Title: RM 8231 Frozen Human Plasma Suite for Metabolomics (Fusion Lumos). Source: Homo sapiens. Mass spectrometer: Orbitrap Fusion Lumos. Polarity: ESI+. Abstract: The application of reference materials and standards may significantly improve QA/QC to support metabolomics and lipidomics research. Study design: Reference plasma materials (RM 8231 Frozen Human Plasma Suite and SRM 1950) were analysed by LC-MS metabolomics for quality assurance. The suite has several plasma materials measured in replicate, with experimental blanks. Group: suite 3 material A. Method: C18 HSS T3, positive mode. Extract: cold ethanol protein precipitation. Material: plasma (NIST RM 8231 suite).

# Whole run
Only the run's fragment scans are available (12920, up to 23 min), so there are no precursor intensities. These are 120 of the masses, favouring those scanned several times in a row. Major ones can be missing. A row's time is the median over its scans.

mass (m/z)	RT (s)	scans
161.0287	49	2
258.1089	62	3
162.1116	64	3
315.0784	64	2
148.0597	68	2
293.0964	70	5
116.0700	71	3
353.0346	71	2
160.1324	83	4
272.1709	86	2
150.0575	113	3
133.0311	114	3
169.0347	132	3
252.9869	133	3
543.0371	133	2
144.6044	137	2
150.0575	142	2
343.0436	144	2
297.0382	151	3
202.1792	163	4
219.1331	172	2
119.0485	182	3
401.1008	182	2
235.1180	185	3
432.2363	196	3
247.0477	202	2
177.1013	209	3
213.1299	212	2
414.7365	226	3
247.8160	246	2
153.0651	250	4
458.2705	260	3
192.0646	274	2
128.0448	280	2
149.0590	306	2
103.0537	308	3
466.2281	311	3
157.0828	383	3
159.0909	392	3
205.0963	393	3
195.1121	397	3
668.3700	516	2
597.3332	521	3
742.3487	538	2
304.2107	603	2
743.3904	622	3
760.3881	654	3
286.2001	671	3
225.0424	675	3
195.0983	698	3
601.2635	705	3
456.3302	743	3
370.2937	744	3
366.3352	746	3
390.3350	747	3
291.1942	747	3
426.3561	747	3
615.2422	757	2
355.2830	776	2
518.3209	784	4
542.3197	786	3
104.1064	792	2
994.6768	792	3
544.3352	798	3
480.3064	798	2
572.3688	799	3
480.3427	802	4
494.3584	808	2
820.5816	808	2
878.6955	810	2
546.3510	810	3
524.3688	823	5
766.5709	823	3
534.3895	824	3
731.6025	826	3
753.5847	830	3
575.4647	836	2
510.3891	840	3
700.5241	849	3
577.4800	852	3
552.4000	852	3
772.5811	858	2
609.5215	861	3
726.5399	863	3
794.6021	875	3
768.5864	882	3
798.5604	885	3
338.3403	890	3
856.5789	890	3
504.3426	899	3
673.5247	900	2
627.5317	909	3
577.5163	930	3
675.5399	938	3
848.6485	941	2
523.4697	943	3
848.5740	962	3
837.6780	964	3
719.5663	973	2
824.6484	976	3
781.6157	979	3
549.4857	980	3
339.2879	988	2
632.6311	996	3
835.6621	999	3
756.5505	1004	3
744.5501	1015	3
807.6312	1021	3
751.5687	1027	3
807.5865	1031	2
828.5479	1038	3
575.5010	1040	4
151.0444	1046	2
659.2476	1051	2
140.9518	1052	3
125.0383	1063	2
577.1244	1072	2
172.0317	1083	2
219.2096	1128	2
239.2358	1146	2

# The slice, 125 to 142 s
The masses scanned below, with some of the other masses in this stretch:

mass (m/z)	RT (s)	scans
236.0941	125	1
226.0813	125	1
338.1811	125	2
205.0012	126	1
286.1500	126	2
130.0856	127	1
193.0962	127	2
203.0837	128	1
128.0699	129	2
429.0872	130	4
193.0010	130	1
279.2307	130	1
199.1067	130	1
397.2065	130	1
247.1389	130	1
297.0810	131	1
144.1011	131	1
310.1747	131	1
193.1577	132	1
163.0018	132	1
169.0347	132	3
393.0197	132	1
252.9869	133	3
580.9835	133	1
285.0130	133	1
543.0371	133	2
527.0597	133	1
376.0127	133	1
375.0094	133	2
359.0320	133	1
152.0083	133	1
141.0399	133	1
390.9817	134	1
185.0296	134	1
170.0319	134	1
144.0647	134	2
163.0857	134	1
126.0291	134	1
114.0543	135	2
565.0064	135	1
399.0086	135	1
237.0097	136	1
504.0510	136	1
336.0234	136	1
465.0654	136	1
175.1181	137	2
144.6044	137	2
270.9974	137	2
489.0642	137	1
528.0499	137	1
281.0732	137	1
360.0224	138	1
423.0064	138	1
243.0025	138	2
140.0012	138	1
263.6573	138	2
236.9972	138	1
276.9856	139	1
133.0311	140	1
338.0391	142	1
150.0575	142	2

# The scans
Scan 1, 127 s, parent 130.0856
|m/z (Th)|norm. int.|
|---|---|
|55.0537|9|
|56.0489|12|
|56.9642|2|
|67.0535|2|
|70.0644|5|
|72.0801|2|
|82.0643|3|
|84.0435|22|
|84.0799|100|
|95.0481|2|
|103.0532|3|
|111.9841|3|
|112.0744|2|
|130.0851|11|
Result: Composition C6H12NO2+; not identified further.
Fragment ions: 130.0851: C6H12NO2+ precursor; 84.0799: C5H10N+ loss of CH2O2; 84.0435: C4H6NO+ loss of C2H6O; 70.0644: C4H8N+ loss of C2H4O2; 56.0489: C3H6N+ loss of C3H6O2; 55.0537: C4H7+ loss of C2H5NO2

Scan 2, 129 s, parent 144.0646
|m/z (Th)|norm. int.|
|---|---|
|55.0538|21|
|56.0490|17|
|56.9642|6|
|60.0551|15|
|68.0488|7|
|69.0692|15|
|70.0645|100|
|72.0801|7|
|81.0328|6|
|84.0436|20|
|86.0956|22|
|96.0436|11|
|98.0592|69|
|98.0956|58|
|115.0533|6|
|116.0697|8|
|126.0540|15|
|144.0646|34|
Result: Composition C6H10NO3+; not identified further.
Fragment ions: 144.0646: C6H10NO3+ precursor; 126.0540: C6H8NO2+ loss of H2O; 116.0697: C5H10NO2+ loss of CO; 98.0592: C5H8NO+ loss of CH2O2; 96.0436: C5H6NO+ loss of CH4O2; 84.0436: C4H6NO+ loss of C2H4O2; 81.0328: C5H5O+ loss of CH5NO2; 72.0801: C4H10N+ loss of C2O3; 70.0645: C4H8N+ loss of C2H2O3; 69.0692: C5H9+ loss of CHNO3; 68.0488: C4H6N+ loss of C2H4O3; 56.0490: C3H6N+ loss of C3H4O3; 55.0538: C4H7+ loss of C2H3NO3

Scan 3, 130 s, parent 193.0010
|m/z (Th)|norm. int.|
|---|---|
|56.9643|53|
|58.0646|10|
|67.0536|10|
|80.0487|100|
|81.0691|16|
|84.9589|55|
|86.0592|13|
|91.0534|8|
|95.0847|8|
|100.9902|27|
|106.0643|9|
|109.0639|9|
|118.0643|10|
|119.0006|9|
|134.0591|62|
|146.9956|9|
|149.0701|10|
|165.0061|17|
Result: Probably not a sample metabolite as such: calcium adduct ion, CaC4H9O6+.

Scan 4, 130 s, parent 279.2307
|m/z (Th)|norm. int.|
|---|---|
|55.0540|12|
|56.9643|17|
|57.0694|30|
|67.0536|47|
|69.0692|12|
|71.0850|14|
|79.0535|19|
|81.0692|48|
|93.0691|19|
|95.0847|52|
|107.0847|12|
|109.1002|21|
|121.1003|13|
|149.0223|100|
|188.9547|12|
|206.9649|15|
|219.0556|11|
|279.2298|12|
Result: Composition C18H31O2+; not identified further. Class: Fatty Acyls.
Fragment ions: 279.2298: C18H31O2+ precursor; 121.1003: C9H13+; 109.1002: C8H13+; 107.0847: C8H11+; 95.0847: C7H11+; 93.0691: C7H9+; 81.0692: C6H9+; 79.0535: C6H7+; 71.0850: C5H11+; 69.0692: C5H9+; 67.0536: C5H7+; 57.0694: C4H9+; 55.0540: C4H7+

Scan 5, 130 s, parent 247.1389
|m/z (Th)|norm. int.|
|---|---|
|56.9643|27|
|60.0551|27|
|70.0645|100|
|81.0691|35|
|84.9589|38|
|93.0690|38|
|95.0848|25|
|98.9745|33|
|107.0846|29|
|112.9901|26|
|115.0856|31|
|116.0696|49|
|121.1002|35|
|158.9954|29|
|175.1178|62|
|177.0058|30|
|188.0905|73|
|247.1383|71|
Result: C9H19N4O4+; most likely C9H18N4O4 as [M+H]+. No structure assigned. Class: Carboxylic acids and derivatives.
Fragment ions: 247.1383: C9H19N4O4+ precursor; 188.0905: C8H14NO4+ loss of CH5N3; 175.1178: C6H15N4O2+ loss of C3H4O2; 116.0696: C5H10NO2+; 115.0856: C5H11N2O+; 95.0848: C7H11+; 93.0690: C7H9+; 81.0691: C6H9+; 70.0645: C4H8N+
Chance of each structure for C9H18N4O4 [M+H]+: CC(O)C(=O)NC(CCCNC(=N)N)C(=O)O (in silico): 0.17; something else: 0.83

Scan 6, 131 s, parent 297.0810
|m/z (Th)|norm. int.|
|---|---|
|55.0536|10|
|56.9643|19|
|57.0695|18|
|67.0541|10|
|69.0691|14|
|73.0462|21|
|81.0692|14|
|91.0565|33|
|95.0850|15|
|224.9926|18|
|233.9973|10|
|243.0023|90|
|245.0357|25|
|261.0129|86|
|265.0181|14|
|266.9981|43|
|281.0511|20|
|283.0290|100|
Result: Fragments with one fitting formula: 95.0850 C7H11+, 81.0692 C6H9+, 69.0691 C5H9+, 67.0541 C5H7+, 57.0695 C4H9+, 55.0536 C4H7+. No confident formula. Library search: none.

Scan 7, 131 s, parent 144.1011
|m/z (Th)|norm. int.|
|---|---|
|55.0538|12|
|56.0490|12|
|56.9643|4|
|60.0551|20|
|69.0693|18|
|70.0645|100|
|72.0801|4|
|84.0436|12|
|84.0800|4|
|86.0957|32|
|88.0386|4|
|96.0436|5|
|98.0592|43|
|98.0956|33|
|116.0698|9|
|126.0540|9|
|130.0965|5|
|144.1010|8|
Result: Composition C7H14NO2+; not identified further.
Fragment ions: 144.1010: C7H14NO2+ precursor; 116.0698: C5H10NO2+ loss of C2H4; 98.0956: C6H12N+ loss of CH2O2; 98.0592: C5H8NO+ loss of C2H6O; 96.0436: C5H6NO+; 86.0957: C5H12N+ loss of C2H2O2; 84.0436: C4H6NO+ loss of C3H8O; 72.0801: C4H10N+ loss of C3H4O2; 70.0645: C4H8N+ loss of C3H6O2; 69.0693: C5H9+ loss of C2H5NO2; 56.0490: C3H6N+ loss of C4H8O2; 55.0538: C4H7+ loss of C3H7NO2

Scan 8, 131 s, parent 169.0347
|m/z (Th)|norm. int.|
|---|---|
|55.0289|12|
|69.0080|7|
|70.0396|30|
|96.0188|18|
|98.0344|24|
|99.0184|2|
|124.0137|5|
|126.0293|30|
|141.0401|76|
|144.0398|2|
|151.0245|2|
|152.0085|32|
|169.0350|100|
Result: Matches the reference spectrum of Uric acid. Formula C5H4N4O3, ion [M+H]+, structure c1(=O)[nH]c(=O)[nH]c2[nH]c(=O)[nH]c12. Compound class: Imidazopyrimidines.
Fragment ions: 169.0350: C5H5N4O3+ precursor; 151.0245: C5H3N4O2+ loss of H2O; 141.0401: C4H5N4O2+ loss of CO; 126.0293: C4H4N3O2+ loss of HNCO; 124.0137: C4H2N3O2+ loss of CH3NO; 99.0184: C3H3N2O2+ loss of C2H2N2O; 98.0344: C3H4N3O+ loss of C2HNO2; 96.0188: C3H2N3O+ loss of C2H3NO2; 69.0080: C2HN2O+; 55.0289: C2H3N2+

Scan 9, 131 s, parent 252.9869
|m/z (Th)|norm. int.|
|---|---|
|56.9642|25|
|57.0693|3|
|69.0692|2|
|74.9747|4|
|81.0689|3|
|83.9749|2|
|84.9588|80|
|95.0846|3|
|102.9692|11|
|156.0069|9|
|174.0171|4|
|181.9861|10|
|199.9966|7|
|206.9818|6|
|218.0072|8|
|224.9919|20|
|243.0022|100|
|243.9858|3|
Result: Probably not a sample metabolite as such: calcium adduct ion, CaC6H5N4O5+.

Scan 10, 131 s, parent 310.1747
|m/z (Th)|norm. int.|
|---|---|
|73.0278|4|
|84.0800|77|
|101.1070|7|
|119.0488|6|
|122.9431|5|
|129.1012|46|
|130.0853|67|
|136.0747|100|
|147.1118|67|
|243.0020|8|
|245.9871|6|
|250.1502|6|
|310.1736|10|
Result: Tentatively tyrosyllysine, NCCCCC(NC(=O)C(N)Cc1ccc(O)cc1)C(=O)O or a related isomer (C15H23N3O4, [M+H]+). Class: Carboxylic acids and derivatives.
Fragment ions: 310.1736: C15H24N3O4+ precursor; 147.1118: C6H15N2O2+; 136.0747: C8H10NO+; 130.0853: C6H12NO2+; 129.1012: C6H13N2O+; 119.0488: C8H7O+; 101.1070: C5H13N2+; 84.0800: C5H10N+; 73.0278: C3H5O2+
Chance of each structure for C15H23N3O4 [M+H]+: tyrosyllysine, NCCCCC(NC(=O)C(N)Cc1ccc(O)cc1)C(=O)O: 0.41; something else: 0.59

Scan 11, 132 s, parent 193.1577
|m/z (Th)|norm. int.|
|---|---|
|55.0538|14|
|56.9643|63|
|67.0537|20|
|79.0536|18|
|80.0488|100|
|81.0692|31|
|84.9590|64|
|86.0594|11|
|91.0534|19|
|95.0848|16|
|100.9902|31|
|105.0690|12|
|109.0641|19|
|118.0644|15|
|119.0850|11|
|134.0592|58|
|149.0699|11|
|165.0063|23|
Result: Composition C13H21O+; not identified further. This scan alone may not settle the call. Much of the strong signal is not assigned to this ion.

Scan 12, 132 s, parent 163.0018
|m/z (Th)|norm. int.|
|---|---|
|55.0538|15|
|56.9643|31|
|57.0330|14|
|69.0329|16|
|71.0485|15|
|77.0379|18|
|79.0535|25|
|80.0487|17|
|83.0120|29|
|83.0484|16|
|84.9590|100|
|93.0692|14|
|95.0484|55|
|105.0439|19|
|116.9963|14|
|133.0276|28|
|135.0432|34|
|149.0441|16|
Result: Probably not a sample metabolite as such: calcium adduct ion, CaC2H7N2O4+.

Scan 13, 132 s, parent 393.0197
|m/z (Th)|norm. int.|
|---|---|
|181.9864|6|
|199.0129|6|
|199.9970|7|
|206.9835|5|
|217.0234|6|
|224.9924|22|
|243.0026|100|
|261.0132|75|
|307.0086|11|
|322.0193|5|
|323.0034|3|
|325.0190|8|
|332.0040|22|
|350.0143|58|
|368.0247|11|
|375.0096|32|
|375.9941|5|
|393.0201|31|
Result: Reads as metal adduct ion.

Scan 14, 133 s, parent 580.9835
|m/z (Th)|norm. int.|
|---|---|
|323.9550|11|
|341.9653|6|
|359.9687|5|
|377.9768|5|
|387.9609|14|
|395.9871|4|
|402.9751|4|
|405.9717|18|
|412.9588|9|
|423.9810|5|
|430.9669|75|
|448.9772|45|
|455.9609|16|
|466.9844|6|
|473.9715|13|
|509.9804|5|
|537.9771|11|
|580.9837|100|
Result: Reads as inorganic or metal-containing ion.

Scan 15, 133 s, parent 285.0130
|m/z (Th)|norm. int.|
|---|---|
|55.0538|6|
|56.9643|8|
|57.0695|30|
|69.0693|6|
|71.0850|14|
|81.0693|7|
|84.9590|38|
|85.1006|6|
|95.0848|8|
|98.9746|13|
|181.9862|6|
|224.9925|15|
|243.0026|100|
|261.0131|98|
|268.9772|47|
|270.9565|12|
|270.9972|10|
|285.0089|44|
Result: Losses from the precursor: C2H2O to 243.0026, C2H4O2 to 224.9925. Fragments with one fitting formula: 81.0693 C6H9+, 71.0850 C5H11+, 69.0693 C5H9+, 57.0695 C4H9+, 55.0538 C4H7+. No confident formula. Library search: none.

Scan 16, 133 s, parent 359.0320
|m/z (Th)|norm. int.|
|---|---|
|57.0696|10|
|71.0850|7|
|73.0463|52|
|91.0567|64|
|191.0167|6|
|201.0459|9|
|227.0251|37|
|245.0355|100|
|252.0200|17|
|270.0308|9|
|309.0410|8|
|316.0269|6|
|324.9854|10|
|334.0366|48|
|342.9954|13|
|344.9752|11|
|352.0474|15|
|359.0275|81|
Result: Fragments with one fitting formula: 71.0850 C5H11+, 57.0696 C4H9+. No confident formula. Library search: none.

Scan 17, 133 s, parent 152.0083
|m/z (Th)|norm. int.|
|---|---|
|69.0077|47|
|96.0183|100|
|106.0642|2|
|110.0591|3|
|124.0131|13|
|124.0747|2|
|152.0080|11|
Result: Appears at about the same time as scan 8, and together they fit one molecule, C5H4N4O3, as [M+H]+ there and [M+H-NH3]+ here. So this ion is probably C5H2N3O3+.
Fragment ions: 152.0080: C5H2N3O3+ precursor; 124.0131: C4H2N3O2+ loss of CO; 96.0183: C3H2N3O+ loss of C2O2; 69.0077: C2HN2O+ loss of C3HNO2

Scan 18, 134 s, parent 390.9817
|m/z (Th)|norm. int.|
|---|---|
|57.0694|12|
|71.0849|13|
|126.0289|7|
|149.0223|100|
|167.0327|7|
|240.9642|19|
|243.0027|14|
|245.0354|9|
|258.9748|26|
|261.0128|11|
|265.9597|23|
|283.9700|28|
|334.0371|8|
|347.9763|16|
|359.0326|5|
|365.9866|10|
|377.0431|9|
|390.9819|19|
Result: Fragments with one fitting formula: 71.0849 C5H11+, 57.0694 C4H9+. No confident formula. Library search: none.

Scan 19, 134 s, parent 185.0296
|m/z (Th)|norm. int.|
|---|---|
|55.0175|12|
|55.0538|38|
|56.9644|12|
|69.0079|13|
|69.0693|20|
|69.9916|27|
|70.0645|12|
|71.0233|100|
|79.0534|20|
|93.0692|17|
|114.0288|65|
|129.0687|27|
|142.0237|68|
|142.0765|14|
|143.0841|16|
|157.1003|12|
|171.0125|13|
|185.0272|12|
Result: C5H5N4O4+; most likely C5H4N4O4 as [M+H]+. No structure assigned.
Fragment ions: 185.0272: C5H5N4O4+ precursor; 142.0237: C4H4N3O3+ loss of HNCO; 114.0288: C3H4N3O2+ loss of C2HNO2; 71.0233: C2H3N2O+; 69.9916: C2NO2+; 69.0079: C2HN2O+; 55.0175: C3H3O+
Chance of each structure for C5H4N4O4 [M+H]+: 1,3,6,8-Tetraazaspiro[4.4]nonane-2,4,7,9-tetrone, O=C1NC(=O)C2(N1)NC(=O)NC2=O: 0.14; 5-Hydroxyisourate, O=C1N=C(O)C2(O)NC(O)=NC2=N1: 0.12; something else: 0.74

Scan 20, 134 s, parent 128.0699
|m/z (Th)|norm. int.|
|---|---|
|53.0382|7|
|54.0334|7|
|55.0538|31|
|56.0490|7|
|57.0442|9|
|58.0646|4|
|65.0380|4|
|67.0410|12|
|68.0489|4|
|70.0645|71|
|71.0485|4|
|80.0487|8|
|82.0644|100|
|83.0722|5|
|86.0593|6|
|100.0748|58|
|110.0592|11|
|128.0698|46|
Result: Composition C6H10NO2+; not identified further.
Fragment ions: 128.0698: C6H10NO2+ precursor; 110.0592: C6H8NO+ loss of H2O; 100.0748: C5H10NO+ loss of CO; 86.0593: C4H8NO+ loss of C2H2O; 82.0644: C5H8N+ loss of CH2O2; 80.0487: C5H6N+ loss of CH4O2; 70.0645: C4H8N+ loss of C2H2O2; 68.0489: C4H6N+ loss of C2H4O2; 65.0380: C5H5+ loss of CH5NO2; 58.0646: C3H8N+ loss of C3H2O2; 56.0490: C3H6N+ loss of C3H4O2; 55.0538: C4H7+ loss of C2H3NO2; 54.0334: C3H4N+ loss of C3H6O2; 53.0382: C4H5+ loss of C2H5NO2

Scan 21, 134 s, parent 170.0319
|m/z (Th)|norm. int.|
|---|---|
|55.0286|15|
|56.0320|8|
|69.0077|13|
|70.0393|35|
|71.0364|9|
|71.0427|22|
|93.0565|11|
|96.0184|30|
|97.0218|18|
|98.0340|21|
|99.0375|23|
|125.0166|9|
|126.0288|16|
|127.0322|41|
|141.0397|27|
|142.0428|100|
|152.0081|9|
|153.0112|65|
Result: Fragments with one fitting formula: 98.0340 C3H4N3O+, 96.0184 C3H2N3O+, 70.0393 C2H4N3+, 69.0077 C2HN2O+, 55.0286 C2H3N2+. No confident formula. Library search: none.

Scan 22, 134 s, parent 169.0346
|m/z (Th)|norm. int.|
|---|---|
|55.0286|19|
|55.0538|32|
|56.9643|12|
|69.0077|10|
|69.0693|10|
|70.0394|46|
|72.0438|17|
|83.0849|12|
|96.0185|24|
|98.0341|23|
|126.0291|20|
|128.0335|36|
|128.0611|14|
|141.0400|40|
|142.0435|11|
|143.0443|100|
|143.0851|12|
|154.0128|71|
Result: Ion formula probably C5H5N4O3+.

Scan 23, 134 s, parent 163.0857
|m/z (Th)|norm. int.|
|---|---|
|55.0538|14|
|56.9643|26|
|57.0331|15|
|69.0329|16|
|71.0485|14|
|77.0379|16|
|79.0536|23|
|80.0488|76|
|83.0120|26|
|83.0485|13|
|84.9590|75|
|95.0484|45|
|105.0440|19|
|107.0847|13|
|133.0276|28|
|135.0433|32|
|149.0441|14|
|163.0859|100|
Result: [M+H]+ of C9H10N2O; best candidate, uncertain: demethylcotinine, O=C1CCC(c2cccnc2)N1. This scan alone may not settle the call.
Fragment ions: 163.0859: C9H11N2O+ precursor; 107.0847: C8H11+ loss of CN2O; 105.0440: C6H5N2+ loss of C3H6O; 95.0484: C6H7O+ loss of C3H4N2; 83.0485: C5H7O+ loss of C4H4N2; 80.0488: C5H6N+ loss of C4H5NO; 79.0536: C6H7+ loss of C3H4N2O; 77.0379: C6H5+ loss of C3H6N2O; 71.0485: C4H7O+ loss of C5H4N2; 69.0329: C4H5O+ loss of C5H6N2; 57.0331: C3H5O+; 55.0538: C4H7+
Chance of each structure: demethylcotinine, O=C1CCC(c2cccnc2)N1 as [M+H]+: 0.57; 4-amino-4-pyridin-3-ylbutanoic acid, NC(CCC(=O)O)c1cccnc1 as [M+H-H2O]+: 0.06; something else: 0.37

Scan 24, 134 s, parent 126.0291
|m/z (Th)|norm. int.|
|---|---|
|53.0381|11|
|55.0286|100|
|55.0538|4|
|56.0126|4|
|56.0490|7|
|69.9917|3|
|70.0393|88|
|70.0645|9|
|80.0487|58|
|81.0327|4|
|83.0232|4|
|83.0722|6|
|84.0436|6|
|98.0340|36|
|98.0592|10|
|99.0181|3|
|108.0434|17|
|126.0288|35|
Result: C4H4N3O2+; most likely C4H3N3O2 as [M+H]+. No structure assigned. This scan alone may not settle the call.
Fragment ions: 126.0288: C4H4N3O2+ precursor; 98.0340: C3H4N3O+ loss of CO; 56.0126: C2H2NO+ loss of C2H2N2O; 55.0286: C2H3N2+ loss of C2HNO2
Chance of each structure for C4H3N3O2 [M+H]+: 5-iminopyrimidine-2,4-dione, N=C1C=NC(=O)NC1=O: 0.10; NC1=NC(=O)C(=O)N=C1 (in silico): 0.03; O=c1[nH]c2conc2[nH]1 (in silico): 0.03; 4,6-dihydroimidazo[4,5-d][1,3]oxazol-5-one, O=c1[nH]c2ncoc2[nH]1: 0.03; something else: 0.81

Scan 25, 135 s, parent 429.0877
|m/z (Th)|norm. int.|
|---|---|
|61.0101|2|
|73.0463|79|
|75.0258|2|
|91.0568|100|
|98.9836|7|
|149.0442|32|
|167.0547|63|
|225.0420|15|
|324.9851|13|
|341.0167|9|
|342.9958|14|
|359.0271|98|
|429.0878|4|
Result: Reads as siloxane background ion.

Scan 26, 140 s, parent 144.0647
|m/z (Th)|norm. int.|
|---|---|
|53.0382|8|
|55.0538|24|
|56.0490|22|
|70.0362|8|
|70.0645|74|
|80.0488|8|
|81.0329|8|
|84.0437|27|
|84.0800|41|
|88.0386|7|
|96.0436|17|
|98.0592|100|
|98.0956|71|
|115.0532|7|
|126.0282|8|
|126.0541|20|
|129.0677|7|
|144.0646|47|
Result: Composition C6H10NO3+; not identified further.
Fragment ions: 144.0646: C6H10NO3+ precursor; 126.0541: C6H8NO2+ loss of H2O; 98.0592: C5H8NO+ loss of CH2O2; 96.0436: C5H6NO+ loss of CH4O2; 88.0386: C3H6NO2+ loss of C3H4O; 84.0437: C4H6NO+ loss of C2H4O2; 81.0329: C5H5O+ loss of CH5NO2; 80.0488: C5H6N+ loss of CH2O2 + H2O; 70.0645: C4H8N+ loss of C2H2O3; 56.0490: C3H6N+ loss of C3H4O3; 55.0538: C4H7+ loss of C2H3NO3; 53.0382: C4H5+ loss of C2H5NO3

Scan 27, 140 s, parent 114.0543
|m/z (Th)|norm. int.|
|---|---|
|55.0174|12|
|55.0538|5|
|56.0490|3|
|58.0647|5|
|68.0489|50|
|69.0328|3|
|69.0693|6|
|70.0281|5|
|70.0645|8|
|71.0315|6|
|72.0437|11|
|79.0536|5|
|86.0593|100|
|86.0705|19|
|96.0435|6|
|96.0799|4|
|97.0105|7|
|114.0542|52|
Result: Composition C5H8NO2+; not identified further.
Fragment ions: 114.0542: C5H8NO2+ precursor; 96.0435: C5H6NO+ loss of H2O; 86.0593: C4H8NO+ loss of CO; 72.0437: C3H6NO+ loss of C2H2O; 70.0645: C4H8N+ loss of CO2; 70.0281: C3H4NO+ loss of C2H4O; 68.0489: C4H6N+ loss of CH2O2; 58.0647: C3H8N+ loss of C2O2; 55.0538: C4H7+ loss of CHNO2; 55.0174: C3H3O+ loss of C2H5NO

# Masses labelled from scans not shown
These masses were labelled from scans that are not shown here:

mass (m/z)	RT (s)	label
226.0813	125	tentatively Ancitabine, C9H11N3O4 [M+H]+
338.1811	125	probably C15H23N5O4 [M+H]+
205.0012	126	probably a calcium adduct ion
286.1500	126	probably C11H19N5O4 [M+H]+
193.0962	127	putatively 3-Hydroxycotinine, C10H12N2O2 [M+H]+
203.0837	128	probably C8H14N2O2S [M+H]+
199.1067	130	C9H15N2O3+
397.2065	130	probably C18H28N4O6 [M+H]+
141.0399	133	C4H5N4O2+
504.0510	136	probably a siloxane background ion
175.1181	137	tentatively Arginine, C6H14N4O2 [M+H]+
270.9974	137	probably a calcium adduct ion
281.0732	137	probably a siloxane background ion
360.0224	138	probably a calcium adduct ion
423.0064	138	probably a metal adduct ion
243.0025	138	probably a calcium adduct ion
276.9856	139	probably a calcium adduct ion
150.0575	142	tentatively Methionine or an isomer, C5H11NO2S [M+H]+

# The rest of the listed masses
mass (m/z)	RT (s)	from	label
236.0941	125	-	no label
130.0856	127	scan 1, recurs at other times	C6H12NO2+ (perhaps background, or a peak's tail)
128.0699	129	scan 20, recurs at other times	C6H10NO2+ (perhaps background, or a peak's tail)
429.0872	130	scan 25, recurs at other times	probably a siloxane background ion (perhaps background, or a peak's tail)
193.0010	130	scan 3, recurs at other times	probably a calcium adduct ion (perhaps background, or a peak's tail)
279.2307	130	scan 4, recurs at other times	C18H31O2+ (perhaps background, or a peak's tail)
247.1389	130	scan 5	probably C9H18N4O4 [M+H]+
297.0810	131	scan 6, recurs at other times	no label (perhaps background, or a peak's tail)
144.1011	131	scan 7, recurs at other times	C7H14NO2+ (perhaps background, or a peak's tail)
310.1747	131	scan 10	tentatively tyrosyllysine or an isomer, C15H23N3O4 [M+H]+
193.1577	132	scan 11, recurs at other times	probably C13H21O+ (the spectrum may be mixed) (perhaps background, or a peak's tail)
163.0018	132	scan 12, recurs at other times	probably a calcium adduct ion (perhaps background, or a peak's tail)
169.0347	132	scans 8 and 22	putatively Uric acid, C5H4N4O3 [M+H]+
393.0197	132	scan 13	probably a metal adduct ion
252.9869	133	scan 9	probably a calcium adduct ion
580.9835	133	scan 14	probably an inorganic or metal-containing ion
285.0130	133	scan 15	no label
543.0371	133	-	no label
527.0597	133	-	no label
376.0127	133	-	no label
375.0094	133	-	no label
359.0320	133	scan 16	no label
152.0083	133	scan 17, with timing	probably [M+H-NH3]+ of the molecule that gives 169.0347 (putatively Uric acid)
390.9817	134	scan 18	no label
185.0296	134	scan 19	probably C5H4N4O4 [M+H]+
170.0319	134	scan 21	no label
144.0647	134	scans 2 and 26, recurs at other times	C6H10NO3+ (perhaps background, or a peak's tail)
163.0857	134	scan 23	tentatively demethylcotinine, C9H10N2O [M+H]+
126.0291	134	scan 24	probably C4H3N3O2 [M+H]+
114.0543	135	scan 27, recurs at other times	C5H8NO2+ (perhaps background, or a peak's tail)
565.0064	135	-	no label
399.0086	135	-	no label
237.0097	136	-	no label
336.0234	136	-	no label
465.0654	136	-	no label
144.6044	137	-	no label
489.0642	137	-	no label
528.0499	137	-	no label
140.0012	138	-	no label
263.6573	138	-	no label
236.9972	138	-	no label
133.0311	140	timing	probably [M+H-NH3]+ of the molecule that gives 150.0575 (tentatively Methionine or an isomer)
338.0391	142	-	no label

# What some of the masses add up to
- At 132 s, 2 masses probably come from one molecule, putatively Uric acid (C5H4N4O3): 169.0347 [M+H]+ and 152.0083 [M+H-NH3]+.
- At 142 s, 2 masses probably come from one molecule, tentatively Methionine or an isomer (C5H11NO2S): 150.0575 [M+H]+ and 133.0311 [M+H-NH3]+.